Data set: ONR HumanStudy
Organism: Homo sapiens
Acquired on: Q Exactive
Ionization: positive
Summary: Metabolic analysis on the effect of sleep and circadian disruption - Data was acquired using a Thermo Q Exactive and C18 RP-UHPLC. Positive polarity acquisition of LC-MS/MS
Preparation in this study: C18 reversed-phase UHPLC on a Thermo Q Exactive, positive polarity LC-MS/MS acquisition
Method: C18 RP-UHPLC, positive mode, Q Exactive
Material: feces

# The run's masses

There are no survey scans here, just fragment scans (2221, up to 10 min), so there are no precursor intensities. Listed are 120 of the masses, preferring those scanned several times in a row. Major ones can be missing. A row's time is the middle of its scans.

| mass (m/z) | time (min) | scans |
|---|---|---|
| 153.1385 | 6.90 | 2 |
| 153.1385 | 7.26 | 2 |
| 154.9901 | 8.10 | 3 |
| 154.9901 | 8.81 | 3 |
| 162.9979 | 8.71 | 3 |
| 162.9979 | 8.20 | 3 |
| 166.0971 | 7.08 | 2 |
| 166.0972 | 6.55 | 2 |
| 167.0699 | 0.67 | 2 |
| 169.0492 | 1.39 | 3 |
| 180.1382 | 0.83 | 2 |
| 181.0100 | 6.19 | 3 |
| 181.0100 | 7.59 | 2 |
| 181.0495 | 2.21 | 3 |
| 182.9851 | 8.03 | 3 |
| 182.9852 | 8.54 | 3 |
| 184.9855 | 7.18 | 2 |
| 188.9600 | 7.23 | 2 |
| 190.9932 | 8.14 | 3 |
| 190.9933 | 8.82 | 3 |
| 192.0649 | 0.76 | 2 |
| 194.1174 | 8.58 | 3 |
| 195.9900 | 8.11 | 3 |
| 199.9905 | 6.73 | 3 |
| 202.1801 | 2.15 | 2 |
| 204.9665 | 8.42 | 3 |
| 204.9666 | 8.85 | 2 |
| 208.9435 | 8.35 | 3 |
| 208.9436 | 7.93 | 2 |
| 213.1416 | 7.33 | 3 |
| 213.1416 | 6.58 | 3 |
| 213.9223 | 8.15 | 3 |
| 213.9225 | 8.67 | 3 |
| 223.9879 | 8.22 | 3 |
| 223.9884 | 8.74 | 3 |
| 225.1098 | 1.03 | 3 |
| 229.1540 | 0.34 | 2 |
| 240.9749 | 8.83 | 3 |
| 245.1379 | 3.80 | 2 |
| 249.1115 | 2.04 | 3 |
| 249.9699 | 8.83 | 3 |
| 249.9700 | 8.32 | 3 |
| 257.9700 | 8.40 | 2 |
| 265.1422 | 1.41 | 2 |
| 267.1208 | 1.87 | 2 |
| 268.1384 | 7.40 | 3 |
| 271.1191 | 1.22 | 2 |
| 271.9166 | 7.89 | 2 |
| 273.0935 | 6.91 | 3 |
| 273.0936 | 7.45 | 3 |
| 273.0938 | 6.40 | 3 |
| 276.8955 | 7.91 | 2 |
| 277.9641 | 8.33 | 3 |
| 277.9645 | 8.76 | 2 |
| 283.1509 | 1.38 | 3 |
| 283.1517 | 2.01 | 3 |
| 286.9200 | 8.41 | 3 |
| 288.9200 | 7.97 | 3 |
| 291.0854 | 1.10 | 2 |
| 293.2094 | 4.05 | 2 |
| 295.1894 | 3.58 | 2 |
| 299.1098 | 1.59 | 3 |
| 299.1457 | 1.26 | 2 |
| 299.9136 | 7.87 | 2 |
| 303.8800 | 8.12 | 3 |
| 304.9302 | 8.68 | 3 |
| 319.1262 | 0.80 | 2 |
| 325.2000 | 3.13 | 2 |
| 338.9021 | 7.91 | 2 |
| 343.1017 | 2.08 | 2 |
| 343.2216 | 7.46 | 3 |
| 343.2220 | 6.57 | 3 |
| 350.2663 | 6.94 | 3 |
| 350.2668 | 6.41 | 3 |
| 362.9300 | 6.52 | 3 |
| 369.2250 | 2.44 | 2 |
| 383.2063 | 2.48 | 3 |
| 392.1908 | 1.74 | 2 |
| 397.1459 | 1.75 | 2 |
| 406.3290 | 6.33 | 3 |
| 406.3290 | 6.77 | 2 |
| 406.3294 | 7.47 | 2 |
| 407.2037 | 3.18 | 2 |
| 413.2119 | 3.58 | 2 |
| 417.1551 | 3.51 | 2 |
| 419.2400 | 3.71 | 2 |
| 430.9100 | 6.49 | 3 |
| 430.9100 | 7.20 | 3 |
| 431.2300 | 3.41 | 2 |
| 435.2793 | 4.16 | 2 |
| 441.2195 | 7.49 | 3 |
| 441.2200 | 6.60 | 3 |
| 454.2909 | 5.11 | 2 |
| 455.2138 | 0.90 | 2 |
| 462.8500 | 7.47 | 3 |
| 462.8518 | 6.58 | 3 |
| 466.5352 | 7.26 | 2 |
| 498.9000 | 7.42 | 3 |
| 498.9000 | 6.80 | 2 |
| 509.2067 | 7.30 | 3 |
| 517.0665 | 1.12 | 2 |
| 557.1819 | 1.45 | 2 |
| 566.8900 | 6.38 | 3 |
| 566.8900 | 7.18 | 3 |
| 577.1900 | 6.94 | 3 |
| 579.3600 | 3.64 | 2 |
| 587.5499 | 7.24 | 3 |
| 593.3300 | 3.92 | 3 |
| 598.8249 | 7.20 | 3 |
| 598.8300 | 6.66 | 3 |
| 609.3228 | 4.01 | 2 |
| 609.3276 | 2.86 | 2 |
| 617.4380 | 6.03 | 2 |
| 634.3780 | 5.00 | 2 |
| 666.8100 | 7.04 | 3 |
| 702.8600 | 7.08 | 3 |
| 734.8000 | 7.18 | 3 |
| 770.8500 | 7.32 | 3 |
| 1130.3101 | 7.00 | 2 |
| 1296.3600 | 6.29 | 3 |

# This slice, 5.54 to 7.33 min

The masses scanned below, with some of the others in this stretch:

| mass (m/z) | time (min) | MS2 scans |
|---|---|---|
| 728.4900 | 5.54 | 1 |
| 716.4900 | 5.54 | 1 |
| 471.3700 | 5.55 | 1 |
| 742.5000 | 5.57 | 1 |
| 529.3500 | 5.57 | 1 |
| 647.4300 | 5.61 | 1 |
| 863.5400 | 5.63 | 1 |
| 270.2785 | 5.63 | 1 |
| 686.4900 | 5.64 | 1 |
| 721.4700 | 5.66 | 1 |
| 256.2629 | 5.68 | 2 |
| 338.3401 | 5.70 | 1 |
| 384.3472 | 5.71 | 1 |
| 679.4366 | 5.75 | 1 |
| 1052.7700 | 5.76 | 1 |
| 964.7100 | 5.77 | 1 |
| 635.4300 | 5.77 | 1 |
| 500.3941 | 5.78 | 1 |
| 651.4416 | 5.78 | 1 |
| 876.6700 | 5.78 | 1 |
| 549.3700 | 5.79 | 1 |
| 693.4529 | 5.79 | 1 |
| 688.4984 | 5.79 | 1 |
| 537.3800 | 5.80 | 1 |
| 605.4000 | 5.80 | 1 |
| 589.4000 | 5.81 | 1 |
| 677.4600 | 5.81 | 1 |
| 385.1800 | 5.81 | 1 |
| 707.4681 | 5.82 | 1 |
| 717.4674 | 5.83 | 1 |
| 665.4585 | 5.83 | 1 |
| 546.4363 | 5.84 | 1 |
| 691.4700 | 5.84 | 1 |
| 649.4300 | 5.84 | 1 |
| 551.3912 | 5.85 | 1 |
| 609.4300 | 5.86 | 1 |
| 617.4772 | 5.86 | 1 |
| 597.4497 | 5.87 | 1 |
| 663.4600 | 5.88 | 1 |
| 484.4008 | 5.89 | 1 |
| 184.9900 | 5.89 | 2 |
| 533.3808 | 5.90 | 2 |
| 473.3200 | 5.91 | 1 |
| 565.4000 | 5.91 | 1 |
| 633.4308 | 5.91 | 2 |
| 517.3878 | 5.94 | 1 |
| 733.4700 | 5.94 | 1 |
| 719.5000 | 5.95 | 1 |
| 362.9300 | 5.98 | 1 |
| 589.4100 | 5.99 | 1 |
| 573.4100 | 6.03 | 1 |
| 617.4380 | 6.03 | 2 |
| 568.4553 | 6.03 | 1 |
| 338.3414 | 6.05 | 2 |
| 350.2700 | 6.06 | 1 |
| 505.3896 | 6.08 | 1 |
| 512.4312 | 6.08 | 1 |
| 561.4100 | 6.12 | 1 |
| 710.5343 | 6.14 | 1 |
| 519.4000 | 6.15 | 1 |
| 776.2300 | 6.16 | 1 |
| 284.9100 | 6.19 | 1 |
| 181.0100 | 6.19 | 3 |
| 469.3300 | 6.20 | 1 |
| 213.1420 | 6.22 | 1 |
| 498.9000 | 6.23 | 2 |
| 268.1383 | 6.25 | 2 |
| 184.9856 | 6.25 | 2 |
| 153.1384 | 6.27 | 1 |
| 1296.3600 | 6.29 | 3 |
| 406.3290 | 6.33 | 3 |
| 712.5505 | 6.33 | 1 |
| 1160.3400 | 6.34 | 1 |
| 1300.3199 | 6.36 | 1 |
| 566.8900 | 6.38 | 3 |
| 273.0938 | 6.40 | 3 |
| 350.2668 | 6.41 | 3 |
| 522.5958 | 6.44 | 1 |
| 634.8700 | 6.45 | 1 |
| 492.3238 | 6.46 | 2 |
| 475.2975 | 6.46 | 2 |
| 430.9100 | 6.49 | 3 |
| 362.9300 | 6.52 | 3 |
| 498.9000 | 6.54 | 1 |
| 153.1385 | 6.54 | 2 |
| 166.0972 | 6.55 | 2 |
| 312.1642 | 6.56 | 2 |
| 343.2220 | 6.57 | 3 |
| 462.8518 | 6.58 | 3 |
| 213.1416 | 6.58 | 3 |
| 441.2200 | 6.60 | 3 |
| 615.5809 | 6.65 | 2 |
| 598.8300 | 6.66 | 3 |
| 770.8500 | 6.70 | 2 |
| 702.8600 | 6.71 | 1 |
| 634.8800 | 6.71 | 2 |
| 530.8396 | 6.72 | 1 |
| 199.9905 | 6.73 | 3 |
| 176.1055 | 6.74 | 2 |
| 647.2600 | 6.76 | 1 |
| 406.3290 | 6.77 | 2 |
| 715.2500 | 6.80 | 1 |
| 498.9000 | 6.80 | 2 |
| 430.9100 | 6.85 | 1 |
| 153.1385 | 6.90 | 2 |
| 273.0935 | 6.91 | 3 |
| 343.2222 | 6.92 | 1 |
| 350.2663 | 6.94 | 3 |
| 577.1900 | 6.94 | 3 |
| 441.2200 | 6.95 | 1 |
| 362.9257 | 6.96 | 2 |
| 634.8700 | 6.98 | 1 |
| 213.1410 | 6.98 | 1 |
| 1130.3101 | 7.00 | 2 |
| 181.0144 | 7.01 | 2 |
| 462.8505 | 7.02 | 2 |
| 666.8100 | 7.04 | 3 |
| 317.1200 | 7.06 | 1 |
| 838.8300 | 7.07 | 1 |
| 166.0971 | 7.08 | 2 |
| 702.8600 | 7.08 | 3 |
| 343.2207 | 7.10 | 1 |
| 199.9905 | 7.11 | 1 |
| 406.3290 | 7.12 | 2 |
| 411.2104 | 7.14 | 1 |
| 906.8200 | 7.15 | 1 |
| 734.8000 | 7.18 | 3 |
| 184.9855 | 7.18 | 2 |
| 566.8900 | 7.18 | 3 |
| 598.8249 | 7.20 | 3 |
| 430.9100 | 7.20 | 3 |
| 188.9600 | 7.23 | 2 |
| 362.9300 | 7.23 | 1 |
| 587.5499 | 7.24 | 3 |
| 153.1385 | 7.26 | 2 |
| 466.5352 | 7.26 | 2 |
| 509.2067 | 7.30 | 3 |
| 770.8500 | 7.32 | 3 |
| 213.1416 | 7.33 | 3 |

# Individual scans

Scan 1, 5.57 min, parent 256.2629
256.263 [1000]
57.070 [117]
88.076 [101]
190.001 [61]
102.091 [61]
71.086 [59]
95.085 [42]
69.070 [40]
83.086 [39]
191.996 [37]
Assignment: Tentatively Palmitamide, CCCCCCCCCCCCCCCC(N)=O or a related isomer (C16H33NO, [M+H]+). (p = 0.56). Likely class: Fatty Acyls.
Peak assignments:
- 256.263 = C16H34NO+ (precursor)
- 102.091 = C5H12NO+
- 95.085 = C7H11+
- 88.076 = C4H10NO+
- 83.086 = C6H11+
- 71.086 = C5H11+
- 69.070 = C5H9+
- 57.070 = C4H9+

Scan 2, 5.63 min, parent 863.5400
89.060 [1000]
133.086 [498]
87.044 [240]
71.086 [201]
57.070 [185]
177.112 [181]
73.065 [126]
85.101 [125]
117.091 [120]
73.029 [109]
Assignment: Small ions: 89.060 C4H9O2+, 87.044 C4H7O2+, 85.101 C6H13+, 73.029 C3H5O2+, 71.086 C5H11+, 57.070 C4H9+. Often a marker: 89.060 (polyethylene glycol unit); isomers are possible. No formula scored well. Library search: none.

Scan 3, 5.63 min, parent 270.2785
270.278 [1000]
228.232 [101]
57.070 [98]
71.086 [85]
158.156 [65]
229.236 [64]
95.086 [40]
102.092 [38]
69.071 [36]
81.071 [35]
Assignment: Ion C17H36NO+, likely [M+H]+ of C17H35NO; structure open. (p = 0.93).
Peak assignments:
- 270.278 = C17H36NO+ (precursor)
- 228.232 = C14H30NO+
- 102.092 = C5H12NO+
- 95.086 = C7H11+
- 81.071 = C6H9+
- 71.086 = C5H11+
- 69.071 = C5H9+
- 57.070 = C4H9+

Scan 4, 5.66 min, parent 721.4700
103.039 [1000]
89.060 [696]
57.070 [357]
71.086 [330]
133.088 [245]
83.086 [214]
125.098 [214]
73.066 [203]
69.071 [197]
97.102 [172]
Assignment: Small ions: 103.039 C4H7O3+, 97.102 C7H13+, 89.060 C4H9O2+, 83.086 C6H11+, 73.066 C4H9O+, 71.086 C5H11+, 69.071 C5H9+, 57.070 C4H9+. Often a marker: 89.060 (polyethylene glycol unit); isomers are possible. No formula scored well. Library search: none.

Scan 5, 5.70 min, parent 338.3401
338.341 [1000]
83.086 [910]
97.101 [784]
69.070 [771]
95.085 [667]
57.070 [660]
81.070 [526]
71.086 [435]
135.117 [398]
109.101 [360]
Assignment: Composition C22H44NO+; not identified further. (p = 1.00). Likely class: Fatty Acyls.
Peak assignments:
- 338.341 = C22H44NO+ (precursor)
- 135.117 = C10H15+
- 109.101 = C8H13+
- 97.101 = C7H13+
- 95.085 = C7H11+
- 83.086 = C6H11+
- 81.070 = C6H9+
- 71.086 = C5H11+
- 69.070 = C5H9+
- 57.070 = C4H9+

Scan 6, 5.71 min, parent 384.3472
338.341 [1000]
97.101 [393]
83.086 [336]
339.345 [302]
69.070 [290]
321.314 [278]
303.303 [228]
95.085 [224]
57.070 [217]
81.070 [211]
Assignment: Ion C23H46NO3+, likely [M+H]+ of C23H45NO3; structure open. (p = 0.95).
Structure candidates for C23H45NO3 [M+H]+, most likely first:
- 0.14 23-amino-23-oxotricosanoic acid, NC(=O)CCCCCCCCCCCCCCCCCCCCCC(=O)O
- 0.86 something else
Peak assignments:
- 338.341 = C22H44NO+
- 321.314 = C22H41O+
- 303.303 = C22H39+
- 97.101 = C7H13+
- 95.085 = C7H11+
- 83.086 = C6H11+
- 81.070 = C6H9+
- 69.070 = C5H9+
- 57.070 = C4H9+

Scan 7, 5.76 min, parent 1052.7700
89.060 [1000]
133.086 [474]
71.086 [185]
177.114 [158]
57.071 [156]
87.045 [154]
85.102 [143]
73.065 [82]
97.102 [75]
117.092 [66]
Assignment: Tentatively CCCCCCCCCCCCCCCCOCCOCCOCCOCCOCCOCCOCCOCCOCCOCCOCCOCCOCCOCCOCCOCCOCCOCCO or a related isomer (C52H106O19, [M+NH4]+). (p = 0.64). Likely class: Organooxygen compounds.
Peak assignments:
- 177.114 = C11H15NO+•
- 133.086 = C6H13O3+
- 117.092 = C6H13O2+
- 97.102 = C7H13+
- 89.060 = C4H9O2+
- 87.045 = C4H7O2+
- 85.102 = C6H13+
- 73.065 = C4H9O+
- 71.086 = C5H11+
- 57.071 = C4H9+

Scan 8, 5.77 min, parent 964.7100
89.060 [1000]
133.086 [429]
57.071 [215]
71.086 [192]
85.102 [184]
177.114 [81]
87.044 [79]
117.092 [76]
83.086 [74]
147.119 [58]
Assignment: Ion C48H102NO17+, likely [M+NH4]+ of C48H98O17; structure open. (p = 0.93).
Peak assignments:
- 133.086 = C6H13O3+
- 89.060 = C4H9O2+
- 87.044 = C4H7O2+
- 85.102 = C6H13+
- 83.086 = C6H11+
- 71.086 = C5H11+
- 57.071 = C4H9+

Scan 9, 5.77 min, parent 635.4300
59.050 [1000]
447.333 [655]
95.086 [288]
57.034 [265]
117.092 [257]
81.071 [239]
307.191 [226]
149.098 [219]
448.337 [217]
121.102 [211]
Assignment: Small ions: 117.092 C6H13O2+, 95.086 C7H11+, 81.071 C6H9+, 59.050 C3H7O+, 57.034 C3H5O+. No formula scored well. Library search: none.

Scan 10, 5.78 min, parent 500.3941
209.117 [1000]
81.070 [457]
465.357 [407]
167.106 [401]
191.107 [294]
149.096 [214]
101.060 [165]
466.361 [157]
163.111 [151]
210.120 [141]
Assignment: Ion C28H54NO6+, likely [M+NH4]+ of C28H50O6; structure open. A better scan would help confirm this. (p = 0.86).
Peak assignments:
- 465.357 = C28H49O5+
- 209.117 = C12H17O3+
- 191.107 = C12H15O2+
- 167.106 = C10H15O2+
- 163.111 = C11H15O+
- 149.096 = C10H13O+
- 101.060 = C5H9O2+
- 81.070 = C6H9+

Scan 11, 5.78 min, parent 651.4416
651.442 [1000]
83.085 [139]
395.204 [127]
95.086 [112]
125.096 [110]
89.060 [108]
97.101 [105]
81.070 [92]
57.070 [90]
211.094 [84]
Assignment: Ion formula probably C35H64NaO9+.
Peak assignments:
- 651.442 = C35H64NaO9+ (precursor)
- 395.204 = C19H32NaO7+
- 211.094 = C9H16NaO4+
- 97.101 = C7H13+
- 95.086 = C7H11+
- 83.085 = C6H11+
- 81.070 = C6H9+
- 57.070 = C4H9+

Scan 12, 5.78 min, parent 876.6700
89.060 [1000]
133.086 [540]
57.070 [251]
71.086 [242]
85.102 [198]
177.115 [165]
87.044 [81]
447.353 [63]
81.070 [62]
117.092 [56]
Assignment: Tentatively CCCCCCCCCCCCCCCCOCCOCCOCCOCCOCCOCCOCCOCCOCCOCCOCCOCCOCCOCCO or a related isomer (C44H90O15, [M+NH4]+). (p = 0.59). Likely class: Organooxygen compounds.
Peak assignments:
- 177.115 = C11H15NO+•
- 133.086 = C6H13O3+
- 117.092 = C6H13O2+
- 89.060 = C4H9O2+
- 87.044 = C4H7O2+
- 85.102 = C6H13+
- 81.070 = C6H9+
- 71.086 = C5H11+
- 57.070 = C4H9+

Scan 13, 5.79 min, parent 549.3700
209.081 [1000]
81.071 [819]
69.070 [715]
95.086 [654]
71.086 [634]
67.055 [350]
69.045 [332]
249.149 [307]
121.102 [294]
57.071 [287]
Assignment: Small ions: 121.102 C9H13+, 95.086 C7H11+, 81.071 C6H9+, 71.086 C5H11+, 69.070 C5H9+, 69.045 C3H5N2+, 67.055 C5H7+, 57.071 C4H9+. No formula scored well. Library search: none.

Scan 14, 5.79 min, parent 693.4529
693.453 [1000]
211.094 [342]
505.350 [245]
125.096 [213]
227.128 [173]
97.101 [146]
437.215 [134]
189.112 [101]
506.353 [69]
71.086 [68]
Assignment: Ion formula probably C37H66NaO10+.
Peak assignments:
- 693.453 = C37H66NaO10+ (precursor)
- 437.215 = C21H34NaO8+
- 227.128 = C12H19O4+
- 211.094 = C9H16NaO4+
- 189.112 = C9H17O4+
- 97.101 = C7H13+
- 71.086 = C5H11+

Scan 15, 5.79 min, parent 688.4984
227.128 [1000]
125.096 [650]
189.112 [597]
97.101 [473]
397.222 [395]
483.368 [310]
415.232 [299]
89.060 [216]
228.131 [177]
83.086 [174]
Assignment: Ion formula probably C37H70NO10+.
Peak assignments:
- 483.368 = C28H51O6+
- 415.232 = C21H35O8+
- 227.128 = C12H19O4+
- 189.112 = C9H17O4+
- 97.101 = C7H13+
- 83.086 = C6H11+

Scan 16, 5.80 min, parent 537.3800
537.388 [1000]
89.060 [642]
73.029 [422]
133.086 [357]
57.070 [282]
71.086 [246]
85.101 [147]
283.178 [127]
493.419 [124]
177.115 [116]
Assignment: Small ions: 89.060 C4H9O2+, 85.101 C6H13+, 73.029 C3H5O2+, 71.086 C5H11+, 57.070 C4H9+. Often a marker: 89.060 (polyethylene glycol unit); isomers are possible. No formula scored well. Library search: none.

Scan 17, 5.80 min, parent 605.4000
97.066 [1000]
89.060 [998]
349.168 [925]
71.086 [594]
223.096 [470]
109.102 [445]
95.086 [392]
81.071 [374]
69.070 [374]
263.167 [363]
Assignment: Small ions: 109.102 C8H13+, 97.066 C6H9O+, 95.086 C7H11+, 89.060 C4H9O2+, 81.071 C6H9+, 71.086 C5H11+, 69.070 C5H9+. Often a marker: 89.060 (polyethylene glycol unit); isomers are possible. No formula scored well. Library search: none.

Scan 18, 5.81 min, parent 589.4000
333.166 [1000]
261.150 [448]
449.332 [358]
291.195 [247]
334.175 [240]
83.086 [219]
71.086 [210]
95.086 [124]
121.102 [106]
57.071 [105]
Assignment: Small ions: 121.102 C9H13+, 95.086 C7H11+, 83.086 C6H11+, 71.086 C5H11+, 57.071 C4H9+. No formula scored well. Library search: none.

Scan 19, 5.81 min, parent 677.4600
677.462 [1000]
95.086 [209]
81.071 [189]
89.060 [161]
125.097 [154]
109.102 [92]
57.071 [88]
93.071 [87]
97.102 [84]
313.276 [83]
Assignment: Ion formula probably C34H70KO10+. Another ion of the same compound would help confirm this. (p = 0.56).
Peak assignments:
- 677.462 = C34H70KO10+ (precursor)
- 109.102 = C8H13+
- 97.102 = C7H13+
- 95.086 = C7H11+
- 93.071 = C7H9+
- 81.071 = C6H9+
- 57.071 = C4H9+

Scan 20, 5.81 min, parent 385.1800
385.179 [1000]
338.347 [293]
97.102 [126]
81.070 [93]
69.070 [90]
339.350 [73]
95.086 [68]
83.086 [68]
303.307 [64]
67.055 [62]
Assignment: Small ions: 97.102 C7H13+, 95.086 C7H11+, 83.086 C6H11+, 81.070 C6H9+, 69.070 C5H9+, 67.055 C5H7+. No formula scored well. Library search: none.

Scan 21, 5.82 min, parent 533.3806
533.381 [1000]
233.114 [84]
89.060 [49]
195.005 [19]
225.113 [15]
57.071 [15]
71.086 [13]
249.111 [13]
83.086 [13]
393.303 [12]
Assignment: Ion C30H54NaO6+, likely [M+Na]+ of C30H54O6; structure open. Another ion of the same compound would help confirm this. (p = 0.76).
Peak assignments:
- 533.381 = C30H54NaO6+ (precursor)
- 393.303 = C24H41O4+
- 233.114 = C12H18NaO3+
- 225.113 = C12H17O4+
- 83.086 = C6H11+
- 71.086 = C5H11+
- 57.071 = C4H9+

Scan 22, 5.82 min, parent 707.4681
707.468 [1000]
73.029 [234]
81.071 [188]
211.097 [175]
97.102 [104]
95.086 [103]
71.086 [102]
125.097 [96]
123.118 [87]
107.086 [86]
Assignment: Small ions: 123.118 C9H15+, 107.086 C8H11+, 97.102 C7H13+, 95.086 C7H11+, 81.071 C6H9+, 73.029 C3H5O2+, 71.086 C5H11+. No formula scored well. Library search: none.

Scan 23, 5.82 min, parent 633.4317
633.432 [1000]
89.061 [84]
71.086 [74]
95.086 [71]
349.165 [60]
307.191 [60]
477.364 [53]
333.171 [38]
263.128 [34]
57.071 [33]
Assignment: Ion formula probably C35H62NaO8+. Another ion of the same compound would help confirm this. (p = 0.76).
Peak assignments:
- 633.432 = C35H62NaO8+ (precursor)
- 333.171 = C19H25O5+
- 307.191 = C18H27O4+
- 263.128 = C15H19O4+
- 95.086 = C7H11+
- 71.086 = C5H11+
- 57.071 = C4H9+

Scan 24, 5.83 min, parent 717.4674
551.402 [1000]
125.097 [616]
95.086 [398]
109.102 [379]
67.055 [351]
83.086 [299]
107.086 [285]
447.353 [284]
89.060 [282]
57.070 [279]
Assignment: Small ions: 109.102 C8H13+, 107.086 C8H11+, 95.086 C7H11+, 89.060 C4H9O2+, 83.086 C6H11+, 67.055 C5H7+, 57.070 C4H9+. Often a marker: 89.060 (polyethylene glycol unit); isomers are possible. No formula scored well. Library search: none.

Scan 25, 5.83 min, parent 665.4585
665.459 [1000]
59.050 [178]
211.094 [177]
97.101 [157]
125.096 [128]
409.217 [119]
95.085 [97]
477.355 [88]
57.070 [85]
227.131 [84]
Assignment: Ion formula probably C36H66NaO9+.
Peak assignments:
- 665.459 = C36H66NaO9+ (precursor)
- 409.217 = C20H34NaO7+
- 211.094 = C9H16NaO4+
- 97.101 = C7H13+
- 95.085 = C7H11+
- 59.050 = C3H7O+
- 57.070 = C4H9+

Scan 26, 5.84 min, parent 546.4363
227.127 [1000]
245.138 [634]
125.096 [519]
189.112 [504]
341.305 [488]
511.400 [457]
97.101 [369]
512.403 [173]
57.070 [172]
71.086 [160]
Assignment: Ion C30H60NO7+, likely [M+NH4]+ of C30H56O7; structure open. (p = 0.99). Likely class: Glycerolipids.
Peak assignments:
- 511.400 = C30H55O6+
- 341.305 = C21H41O3+
- 245.138 = C12H21O5+
- 227.127 = C12H19O4+
- 189.112 = C9H17O4+
- 97.101 = C7H13+
- 71.086 = C5H11+
- 57.070 = C4H9+

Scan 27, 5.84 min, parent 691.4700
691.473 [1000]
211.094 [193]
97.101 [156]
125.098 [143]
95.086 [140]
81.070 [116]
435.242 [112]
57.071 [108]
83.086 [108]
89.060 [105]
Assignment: Ion formula probably C38H68NaO9+.
Peak assignments:
- 691.473 = C38H68NaO9+ (precursor)
- 211.094 = C9H16NaO4+
- 97.101 = C7H13+
- 95.086 = C7H11+
- 83.086 = C6H11+
- 81.070 = C6H9+
- 57.071 = C4H9+

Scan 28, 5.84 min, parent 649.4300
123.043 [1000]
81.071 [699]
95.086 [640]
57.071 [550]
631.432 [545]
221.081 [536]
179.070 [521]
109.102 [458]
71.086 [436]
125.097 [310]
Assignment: Ion formula probably C37H61O9+. (p = 0.56).
Peak assignments:
- 221.081 = C12H13O4+
- 179.070 = C10H11O3+
- 123.043 = C7H7O2+
- 109.102 = C8H13+
- 95.086 = C7H11+
- 81.071 = C6H9+
- 71.086 = C5H11+
- 57.071 = C4H9+

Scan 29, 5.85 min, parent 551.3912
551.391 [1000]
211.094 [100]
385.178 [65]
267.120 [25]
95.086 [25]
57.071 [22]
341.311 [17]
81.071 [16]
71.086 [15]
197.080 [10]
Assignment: Comes out with scan 26, and together they fit one molecule, C30H56O7, as [M+NH4]+ there and [M+Na]+ here. So this ion is probably C30H56NaO7+.
Peak assignments:
- 551.391 = C30H56NaO7+ (precursor)
- 267.120 = C12H20NaO5+
- 211.094 = C9H16NaO4+
- 95.086 = C7H11+
- 81.071 = C6H9+
- 71.086 = C5H11+
- 57.071 = C4H9+

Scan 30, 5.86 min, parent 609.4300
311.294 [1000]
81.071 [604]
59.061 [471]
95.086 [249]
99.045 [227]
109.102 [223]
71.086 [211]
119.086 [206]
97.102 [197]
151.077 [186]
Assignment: Small ions: 119.086 C9H11+, 109.102 C8H13+, 99.045 C5H7O2+, 97.102 C7H13+, 95.086 C7H11+, 81.071 C6H9+, 71.086 C5H11+, 59.061 C2H7N2+. No formula scored well. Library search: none.

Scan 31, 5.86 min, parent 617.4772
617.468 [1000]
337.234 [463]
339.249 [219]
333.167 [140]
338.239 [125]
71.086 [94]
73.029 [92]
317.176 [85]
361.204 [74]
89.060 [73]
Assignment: Small ions: 89.060 C4H9O2+, 73.029 C3H5O2+, 71.086 C5H11+. Often a marker: 89.060 (polyethylene glycol unit); isomers are possible. No formula scored well. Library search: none.

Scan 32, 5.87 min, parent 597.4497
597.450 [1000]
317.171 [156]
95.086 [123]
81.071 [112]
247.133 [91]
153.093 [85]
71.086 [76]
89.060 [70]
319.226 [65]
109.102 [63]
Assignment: Small ions: 109.102 C8H13+, 95.086 C7H11+, 89.060 C4H9O2+, 81.071 C6H9+, 71.086 C5H11+. Often a marker: 89.060 (polyethylene glycol unit); isomers are possible. No formula scored well. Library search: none.

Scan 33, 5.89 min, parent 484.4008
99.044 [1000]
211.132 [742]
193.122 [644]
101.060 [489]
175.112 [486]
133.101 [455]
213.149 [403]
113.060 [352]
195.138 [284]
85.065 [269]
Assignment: Ion C28H54NO5+, likely [M+NH4]+ of C28H50O5; structure open. (p = 0.94).
Peak assignments:
- 213.149 = C12H21O3+
- 211.132 = C12H19O3+
- 195.138 = C12H19O2+
- 193.122 = C12H17O2+
- 175.112 = C12H15O+
- 133.101 = C10H13+
- 113.060 = C6H9O2+
- 101.060 = C5H9O2+
- 99.044 = C5H7O2+
- 85.065 = C5H9O+

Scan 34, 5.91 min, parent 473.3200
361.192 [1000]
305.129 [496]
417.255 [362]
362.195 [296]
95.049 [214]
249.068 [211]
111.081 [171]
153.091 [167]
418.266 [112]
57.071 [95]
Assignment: Ion C29H46O3P+, likely [M+H]+ of C29H45O3P; structure open. (p = 0.91). Likely class: Benzene and substituted derivatives.
Structure candidates for C29H45O3P [M+H]+, most likely first:
- 0.25 CC(C)(C)c1ccc(OP(C)(=O)Oc2ccc(C(C)(C)C)cc2C(C)(C)C)c(C(C)(C)C)c1
- 0.14 bis(2,4-ditert-butylphenyl) methyl phosphite, COP(Oc1ccc(C(C)(C)C)cc1C(C)(C)C)Oc1ccc(C(C)(C)C)cc1C(C)(C)C
- 0.11 Cc1cc(C(C)(C)C)c(OP(O)Oc2ccc(C(C)(C)C)cc2C(C)(C)C)c(C(C)(C)C)c1
- 0.50 something else
Peak assignments:
- 418.266 = C25H39O3P+•
- 417.255 = C25H38O3P+
- 361.192 = C21H30O3P+
- 305.129 = C17H22O3P+
- 249.068 = C13H14O3P+
- 57.071 = C4H9+

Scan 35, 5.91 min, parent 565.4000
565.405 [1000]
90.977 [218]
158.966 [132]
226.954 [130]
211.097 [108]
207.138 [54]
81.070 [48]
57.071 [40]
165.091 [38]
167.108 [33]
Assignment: Small ions: 81.070 C6H9+, 57.071 C4H9+. No formula scored well. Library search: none.

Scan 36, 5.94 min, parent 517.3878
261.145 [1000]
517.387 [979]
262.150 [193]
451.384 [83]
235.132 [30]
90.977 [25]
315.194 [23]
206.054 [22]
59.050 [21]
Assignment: Ion C30H54NaO5+, likely [M+Na]+ of C30H54O5; structure open. (p = 0.98).
Peak assignments:
- 517.387 = C30H54NaO5+ (precursor)
- 261.145 = C14H22NaO3+

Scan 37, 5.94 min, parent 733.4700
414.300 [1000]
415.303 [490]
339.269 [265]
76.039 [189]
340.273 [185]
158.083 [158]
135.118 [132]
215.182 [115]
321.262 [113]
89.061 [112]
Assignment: Small ions: 89.061 C4H9O2+, 76.039 C2H6NO2+. No formula scored well. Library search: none.

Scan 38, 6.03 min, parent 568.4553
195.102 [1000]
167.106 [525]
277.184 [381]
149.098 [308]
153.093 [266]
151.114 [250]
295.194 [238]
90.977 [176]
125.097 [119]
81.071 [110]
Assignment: Composition C33H62NO6+; not identified further. (p = 0.99).
Peak assignments:
- 295.194 = C20H25NO+•
- 277.184 = C20H23N+•
- 195.102 = C11H15O3+
- 167.106 = C10H15O2+
- 81.071 = C6H9+

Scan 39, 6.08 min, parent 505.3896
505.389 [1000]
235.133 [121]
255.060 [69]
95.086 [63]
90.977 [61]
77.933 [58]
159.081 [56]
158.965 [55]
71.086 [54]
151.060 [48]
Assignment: Ion formula probably C31H53O5+. (p = 0.68).
Peak assignments:
- 505.389 = C31H53O5+ (precursor)
- 235.133 = C14H19O3+
- 159.081 = C11H11O+
- 151.060 = C5H11O5+
- 95.086 = C7H11+
- 71.086 = C5H11+

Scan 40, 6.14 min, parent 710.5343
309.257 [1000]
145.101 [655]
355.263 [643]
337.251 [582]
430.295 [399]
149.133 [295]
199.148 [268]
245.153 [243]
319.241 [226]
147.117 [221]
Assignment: Ion C44H72NO6+, likely [M+H]+ of C44H71NO6; structure open. (p = 0.93). Likely class: Steroids and steroid derivatives.
Structure candidates for C44H71NO6 [M+H]+, most likely first:
- 0.20 CCCCCC=CCC=CCCCCCCCC(=O)OC1CCC2(C)C(CCC3C2CC(=O)C2(C)C(C(C)CCC(=O)NCC(=O)O)CCC32)C1 (in silico)
- 0.80 something else
Peak assignments:
- 430.295 = C26H40NO4+
- 355.263 = C24H35O2+
- 337.251 = C24H33O+
- 319.241 = C24H31+
- 309.257 = C23H33+
- 245.153 = C16H21O2+
- 199.148 = C15H19+
- 149.133 = C11H17+
- 147.117 = C11H15+
- 145.101 = C11H13+

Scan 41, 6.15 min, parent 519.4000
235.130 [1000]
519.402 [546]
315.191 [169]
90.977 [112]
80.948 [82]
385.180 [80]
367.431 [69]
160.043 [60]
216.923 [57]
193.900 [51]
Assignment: Ion formula probably C27H55N2O7+. Another ion of the same compound would help confirm this. (p = 0.59).
Peak assignments:
- 519.402 = C27H55N2O7+ (precursor)
- 235.130 = C9H19N2O5+

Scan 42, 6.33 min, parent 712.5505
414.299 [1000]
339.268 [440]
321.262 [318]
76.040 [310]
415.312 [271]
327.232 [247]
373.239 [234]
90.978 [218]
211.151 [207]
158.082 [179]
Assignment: Ion C44H74NO6+, likely [M+H]+ of C44H73NO6; structure open. (p = 0.75).
Structure candidates for C44H73NO6 [M+H]+, most likely first:
- 0.31 CCCCCC=CCC=CCCCCCCCC(=O)OC1CCC2(C)C(CCC3C2CC(O)C2(C)C(C(C)CCC(=O)NCC(=O)O)CCC32)C1
- 0.69 something else
Peak assignments:
- 414.299 = C26H40NO3+
- 373.239 = C23H33O4+
- 339.268 = C24H35O+
- 327.232 = C22H31O2+
- 321.262 = C17H37O5+
- 158.082 = C7H12NO3+
- 76.040 = C2H6NO2+

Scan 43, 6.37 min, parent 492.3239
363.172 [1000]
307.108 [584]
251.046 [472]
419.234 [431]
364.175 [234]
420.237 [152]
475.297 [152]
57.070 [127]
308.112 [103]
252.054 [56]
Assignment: Tentatively bis(2,4-ditert-butylphenyl) hydrogen phosphate, CC(C)(C)c1ccc(OP(=O)(O)Oc2ccc(C(C)(C)C)cc2C(C)(C)C)c(C(C)(C)C)c1 (C28H43O4P, [M+NH4]+). (p = 0.64). Likely class: Organic phosphoric acids and derivatives.
Structure candidates for C28H43O4P [M+NH4]+, most likely first:
- 0.64 bis(2,4-ditert-butylphenyl) hydrogen phosphate, CC(C)(C)c1ccc(OP(=O)(O)Oc2ccc(C(C)(C)C)cc2C(C)(C)C)c(C(C)(C)C)c1
- 0.04 bis(2,6-ditert-butylphenyl) hydrogen phosphate, CC(C)(C)c1cccc(C(C)(C)C)c1OP(=O)(O)Oc1c(C(C)(C)C)cccc1C(C)(C)C
- 0.03 bis(3,5-ditert-butylphenyl) hydrogen phosphate, CC(C)(C)c1cc(OP(=O)(O)Oc2cc(C(C)(C)C)cc(C(C)(C)C)c2)cc(C(C)(C)C)c1
- 0.29 something else
Peak assignments:
- 475.297 = C28H44O4P+
- 419.234 = C24H36O4P+
- 363.172 = C20H28O4P+
- 307.108 = C16H20O4P+
- 251.046 = C12H12O4P+
- 57.070 = C4H9+

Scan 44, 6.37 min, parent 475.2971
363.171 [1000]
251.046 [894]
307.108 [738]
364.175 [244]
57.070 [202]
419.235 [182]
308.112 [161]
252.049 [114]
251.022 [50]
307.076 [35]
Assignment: Appears at about the same time as scan 43, and together they fit one molecule, C28H43O4P, as [M+NH4]+ there and [M+H]+ here. The ion is then C28H44O4P+.
Peak assignments:
- 419.235 = C24H36O4P+
- 363.171 = C20H28O4P+
- 307.108 = C16H20O4P+
- 251.046 = C12H12O4P+
- 57.070 = C4H9+

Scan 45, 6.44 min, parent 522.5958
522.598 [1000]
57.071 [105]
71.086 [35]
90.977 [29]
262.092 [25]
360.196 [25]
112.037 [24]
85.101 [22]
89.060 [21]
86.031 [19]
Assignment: Composition C36H76N+; not identified further. (p = 1.00). Likely class: Organonitrogen compounds.
Peak assignments:
- 522.598 = C36H76N+ (precursor)
- 85.101 = C6H13+
- 71.086 = C5H11+
- 57.071 = C4H9+

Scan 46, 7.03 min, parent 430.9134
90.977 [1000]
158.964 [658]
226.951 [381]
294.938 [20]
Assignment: Likely salt cluster ion. (p = 0.80)

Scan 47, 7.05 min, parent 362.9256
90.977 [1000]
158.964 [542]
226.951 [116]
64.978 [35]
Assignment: Likely salt cluster ion. (p = 0.94)

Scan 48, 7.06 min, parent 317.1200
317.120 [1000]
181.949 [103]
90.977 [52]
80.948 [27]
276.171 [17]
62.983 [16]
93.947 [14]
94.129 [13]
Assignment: Ion formula probably C12H22NaO8+. Another ion of the same compound would help confirm this.

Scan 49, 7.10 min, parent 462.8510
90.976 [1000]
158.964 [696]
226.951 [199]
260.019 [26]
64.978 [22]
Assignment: Probably not a sample metabolite as such: salt cluster ion, C4H8O10Cl2Na6K+. (p = 0.87)

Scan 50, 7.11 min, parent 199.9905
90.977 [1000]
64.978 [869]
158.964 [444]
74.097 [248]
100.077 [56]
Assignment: Likely inorganic or metal-containing ion. (p = 0.80)

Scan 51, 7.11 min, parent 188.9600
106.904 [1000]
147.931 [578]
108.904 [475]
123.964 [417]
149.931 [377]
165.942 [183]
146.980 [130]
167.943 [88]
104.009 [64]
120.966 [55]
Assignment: Likely inorganic or metal-containing ion. (p = 0.80)

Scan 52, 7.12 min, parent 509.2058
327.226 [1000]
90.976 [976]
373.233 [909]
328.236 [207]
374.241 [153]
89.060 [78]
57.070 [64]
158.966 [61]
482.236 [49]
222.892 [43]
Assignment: Small ions: 89.060 C4H9O2+, 57.070 C4H9+. No formula scored well. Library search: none.

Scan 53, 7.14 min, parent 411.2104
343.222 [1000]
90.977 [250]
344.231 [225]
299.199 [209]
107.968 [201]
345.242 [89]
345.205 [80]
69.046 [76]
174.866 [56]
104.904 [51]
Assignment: Small ions: 69.046 C3H5N2+. Ranked ion formulas (unconfirmed): C19H28N6NaO3+, score 0.39. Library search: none.

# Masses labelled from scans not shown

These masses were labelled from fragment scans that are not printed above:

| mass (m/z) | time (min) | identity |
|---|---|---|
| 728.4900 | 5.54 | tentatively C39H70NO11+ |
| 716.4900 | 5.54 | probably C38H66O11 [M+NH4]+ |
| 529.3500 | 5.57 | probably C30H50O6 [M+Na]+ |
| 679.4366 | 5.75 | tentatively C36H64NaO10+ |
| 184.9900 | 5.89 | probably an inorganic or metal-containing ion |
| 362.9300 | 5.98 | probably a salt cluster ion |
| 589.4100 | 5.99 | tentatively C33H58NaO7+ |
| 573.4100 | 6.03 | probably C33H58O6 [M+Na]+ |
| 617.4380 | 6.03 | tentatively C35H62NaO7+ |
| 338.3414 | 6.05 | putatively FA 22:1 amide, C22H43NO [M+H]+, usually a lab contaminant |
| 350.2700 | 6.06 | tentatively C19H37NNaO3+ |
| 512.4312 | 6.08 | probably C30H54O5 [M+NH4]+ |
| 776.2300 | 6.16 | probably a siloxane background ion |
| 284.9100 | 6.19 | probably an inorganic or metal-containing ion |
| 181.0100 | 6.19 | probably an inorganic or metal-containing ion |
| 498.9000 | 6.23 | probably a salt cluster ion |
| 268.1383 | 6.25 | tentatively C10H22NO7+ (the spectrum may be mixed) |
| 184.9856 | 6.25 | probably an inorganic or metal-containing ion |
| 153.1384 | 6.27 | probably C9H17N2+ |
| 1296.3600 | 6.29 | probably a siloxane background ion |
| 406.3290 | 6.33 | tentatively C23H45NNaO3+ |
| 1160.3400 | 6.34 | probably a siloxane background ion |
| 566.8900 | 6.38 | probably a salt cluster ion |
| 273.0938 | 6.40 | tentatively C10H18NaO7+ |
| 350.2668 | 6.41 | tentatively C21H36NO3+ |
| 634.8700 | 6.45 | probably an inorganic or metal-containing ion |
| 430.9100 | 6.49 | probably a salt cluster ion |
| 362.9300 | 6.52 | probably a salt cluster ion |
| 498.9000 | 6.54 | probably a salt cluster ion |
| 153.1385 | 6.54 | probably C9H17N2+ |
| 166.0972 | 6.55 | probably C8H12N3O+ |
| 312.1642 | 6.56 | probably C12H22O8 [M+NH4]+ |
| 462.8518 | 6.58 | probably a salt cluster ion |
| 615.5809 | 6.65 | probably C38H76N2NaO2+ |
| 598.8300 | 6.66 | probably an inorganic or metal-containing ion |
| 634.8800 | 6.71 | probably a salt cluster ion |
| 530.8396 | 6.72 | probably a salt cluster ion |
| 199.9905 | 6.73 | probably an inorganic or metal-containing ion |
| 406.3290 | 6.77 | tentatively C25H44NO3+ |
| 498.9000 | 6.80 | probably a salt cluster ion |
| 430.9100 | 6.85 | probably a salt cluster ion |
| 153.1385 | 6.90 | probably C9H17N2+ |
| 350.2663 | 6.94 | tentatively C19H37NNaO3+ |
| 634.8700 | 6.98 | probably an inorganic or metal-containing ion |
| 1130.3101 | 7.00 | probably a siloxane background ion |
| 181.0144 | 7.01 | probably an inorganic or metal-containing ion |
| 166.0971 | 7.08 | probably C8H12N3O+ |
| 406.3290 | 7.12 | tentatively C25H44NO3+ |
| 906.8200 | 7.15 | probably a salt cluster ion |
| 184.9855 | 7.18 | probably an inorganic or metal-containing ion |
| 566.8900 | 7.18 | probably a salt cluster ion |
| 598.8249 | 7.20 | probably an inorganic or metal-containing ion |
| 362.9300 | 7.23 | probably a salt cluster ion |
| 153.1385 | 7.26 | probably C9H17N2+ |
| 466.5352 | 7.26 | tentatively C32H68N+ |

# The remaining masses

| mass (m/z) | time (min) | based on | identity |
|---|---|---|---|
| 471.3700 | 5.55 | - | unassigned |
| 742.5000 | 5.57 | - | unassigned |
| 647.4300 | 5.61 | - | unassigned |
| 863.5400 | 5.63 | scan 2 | unassigned |
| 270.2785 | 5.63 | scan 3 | probably C17H35NO [M+H]+ |
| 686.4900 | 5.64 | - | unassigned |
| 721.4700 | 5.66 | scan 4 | unassigned |
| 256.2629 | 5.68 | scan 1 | tentatively Palmitamide or an isomer, C16H33NO [M+H]+, usually a lab contaminant |
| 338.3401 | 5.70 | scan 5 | C22H44NO+ |
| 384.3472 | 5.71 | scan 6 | probably C23H45NO3 [M+H]+ |
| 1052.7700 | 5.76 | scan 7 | tentatively CCCCCCCCCCCCCCCCOCCOCCOCCOCCOCCOCCOCCOCCOCCOCCOCCOCCOCCOCCOCCOCCOCCOCCO or an isomer, C52H106O19 [M+NH4]+, usually a lab contaminant |
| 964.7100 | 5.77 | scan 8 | probably C48H98O17 [M+NH4]+ |
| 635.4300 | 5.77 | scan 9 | unassigned |
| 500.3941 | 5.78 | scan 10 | probably C28H50O6 [M+NH4]+ |
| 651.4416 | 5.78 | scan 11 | tentatively C35H64NaO9+ |
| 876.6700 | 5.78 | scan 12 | tentatively CCCCCCCCCCCCCCCCOCCOCCOCCOCCOCCOCCOCCOCCOCCOCCOCCOCCOCCOCCO or an isomer, C44H90O15 [M+NH4]+, usually a lab contaminant |
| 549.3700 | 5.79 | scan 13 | unassigned |
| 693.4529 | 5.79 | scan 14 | tentatively C37H66NaO10+ |
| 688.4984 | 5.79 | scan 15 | tentatively C37H70NO10+ |
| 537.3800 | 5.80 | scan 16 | unassigned |
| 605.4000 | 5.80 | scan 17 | unassigned |
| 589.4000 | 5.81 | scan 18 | unassigned |
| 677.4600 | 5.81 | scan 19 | tentatively C34H70KO10+ |
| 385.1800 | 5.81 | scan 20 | unassigned |
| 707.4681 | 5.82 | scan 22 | unassigned |
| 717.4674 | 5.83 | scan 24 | unassigned |
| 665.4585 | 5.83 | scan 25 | tentatively C36H66NaO9+ |
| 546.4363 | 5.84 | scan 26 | probably C30H56O7 [M+NH4]+ |
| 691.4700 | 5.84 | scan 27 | tentatively C38H68NaO9+ |
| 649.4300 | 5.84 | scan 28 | tentatively C37H61O9+ |
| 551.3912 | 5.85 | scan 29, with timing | probably [M+Na]+ of the molecule that gives 546.4363 (C30H56O7) |
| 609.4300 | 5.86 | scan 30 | unassigned |
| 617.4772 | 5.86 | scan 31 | unassigned |
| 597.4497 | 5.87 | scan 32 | unassigned |
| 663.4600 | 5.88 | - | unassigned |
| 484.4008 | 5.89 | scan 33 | probably C28H50O5 [M+NH4]+ |
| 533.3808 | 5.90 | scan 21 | probably C30H54O6 [M+Na]+ |
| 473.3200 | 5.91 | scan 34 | probably C29H45O3P [M+H]+ |
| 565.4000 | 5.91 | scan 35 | unassigned |
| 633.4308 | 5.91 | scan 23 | tentatively C35H62NaO8+ |
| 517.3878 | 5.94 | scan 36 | probably C30H54O5 [M+Na]+ |
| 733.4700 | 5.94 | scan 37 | unassigned |
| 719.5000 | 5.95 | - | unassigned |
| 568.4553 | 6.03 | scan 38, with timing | probably [M+NH4]+ of the molecule that gives 573.4100 (C33H58O6) |
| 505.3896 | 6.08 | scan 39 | tentatively C31H53O5+ |
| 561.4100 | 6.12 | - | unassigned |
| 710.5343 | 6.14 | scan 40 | probably C44H71NO6 [M+H]+ |
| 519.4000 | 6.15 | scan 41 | tentatively C27H55N2O7+ |
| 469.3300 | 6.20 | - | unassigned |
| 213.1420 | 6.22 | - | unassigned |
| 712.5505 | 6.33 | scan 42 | probably C44H73NO6 [M+H]+ |
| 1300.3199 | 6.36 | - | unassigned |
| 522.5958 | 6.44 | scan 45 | C36H76N+ |
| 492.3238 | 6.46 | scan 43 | tentatively bis(2,4-ditert-butylphenyl) hydrogen phosphate, C28H43O4P [M+NH4]+, usually a lab contaminant |
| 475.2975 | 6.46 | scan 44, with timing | probably [M+H]+ of the molecule that gives 492.3238 (C28H43O4P), usually a lab contaminant |
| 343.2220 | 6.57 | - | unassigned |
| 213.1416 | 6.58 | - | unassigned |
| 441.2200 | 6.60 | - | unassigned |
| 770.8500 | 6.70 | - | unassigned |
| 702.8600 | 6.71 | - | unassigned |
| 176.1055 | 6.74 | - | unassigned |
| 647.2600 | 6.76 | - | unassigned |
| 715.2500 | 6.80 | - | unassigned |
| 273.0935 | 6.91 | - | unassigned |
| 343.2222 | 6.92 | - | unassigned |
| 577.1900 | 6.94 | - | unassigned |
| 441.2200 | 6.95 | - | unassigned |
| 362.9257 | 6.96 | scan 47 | probably a salt cluster ion |
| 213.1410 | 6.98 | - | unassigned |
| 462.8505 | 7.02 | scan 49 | probably a salt cluster ion |
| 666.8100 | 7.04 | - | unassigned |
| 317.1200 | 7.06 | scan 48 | tentatively C12H22NaO8+ |
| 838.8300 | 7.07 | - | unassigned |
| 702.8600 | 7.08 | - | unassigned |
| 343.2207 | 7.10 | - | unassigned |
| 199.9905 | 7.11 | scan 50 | probably an inorganic or metal-containing ion |
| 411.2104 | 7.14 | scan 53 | unassigned |
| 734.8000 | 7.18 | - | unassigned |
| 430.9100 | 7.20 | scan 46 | probably a salt cluster ion |
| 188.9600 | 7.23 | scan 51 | probably an inorganic or metal-containing ion |
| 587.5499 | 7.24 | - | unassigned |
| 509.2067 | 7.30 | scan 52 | unassigned |
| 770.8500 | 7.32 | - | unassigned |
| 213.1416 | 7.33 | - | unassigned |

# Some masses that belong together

- At 5.84 min, 2 masses probably come from one molecule, C30H56O7: 546.4363 [M+NH4]+ and 551.3912 [M+Na]+.
- At 6.03 min, 2 masses probably come from one molecule, C33H58O6: 573.4100 [M+Na]+ and 568.4553 [M+NH4]+.
- At 6.46 min, 2 masses probably come from one molecule, tentatively bis(2,4-ditert-butylphenyl) hydrogen phosphate (C28H43O4P), usually a lab contaminant: 492.3238 [M+NH4]+ and 475.2975 [M+H]+.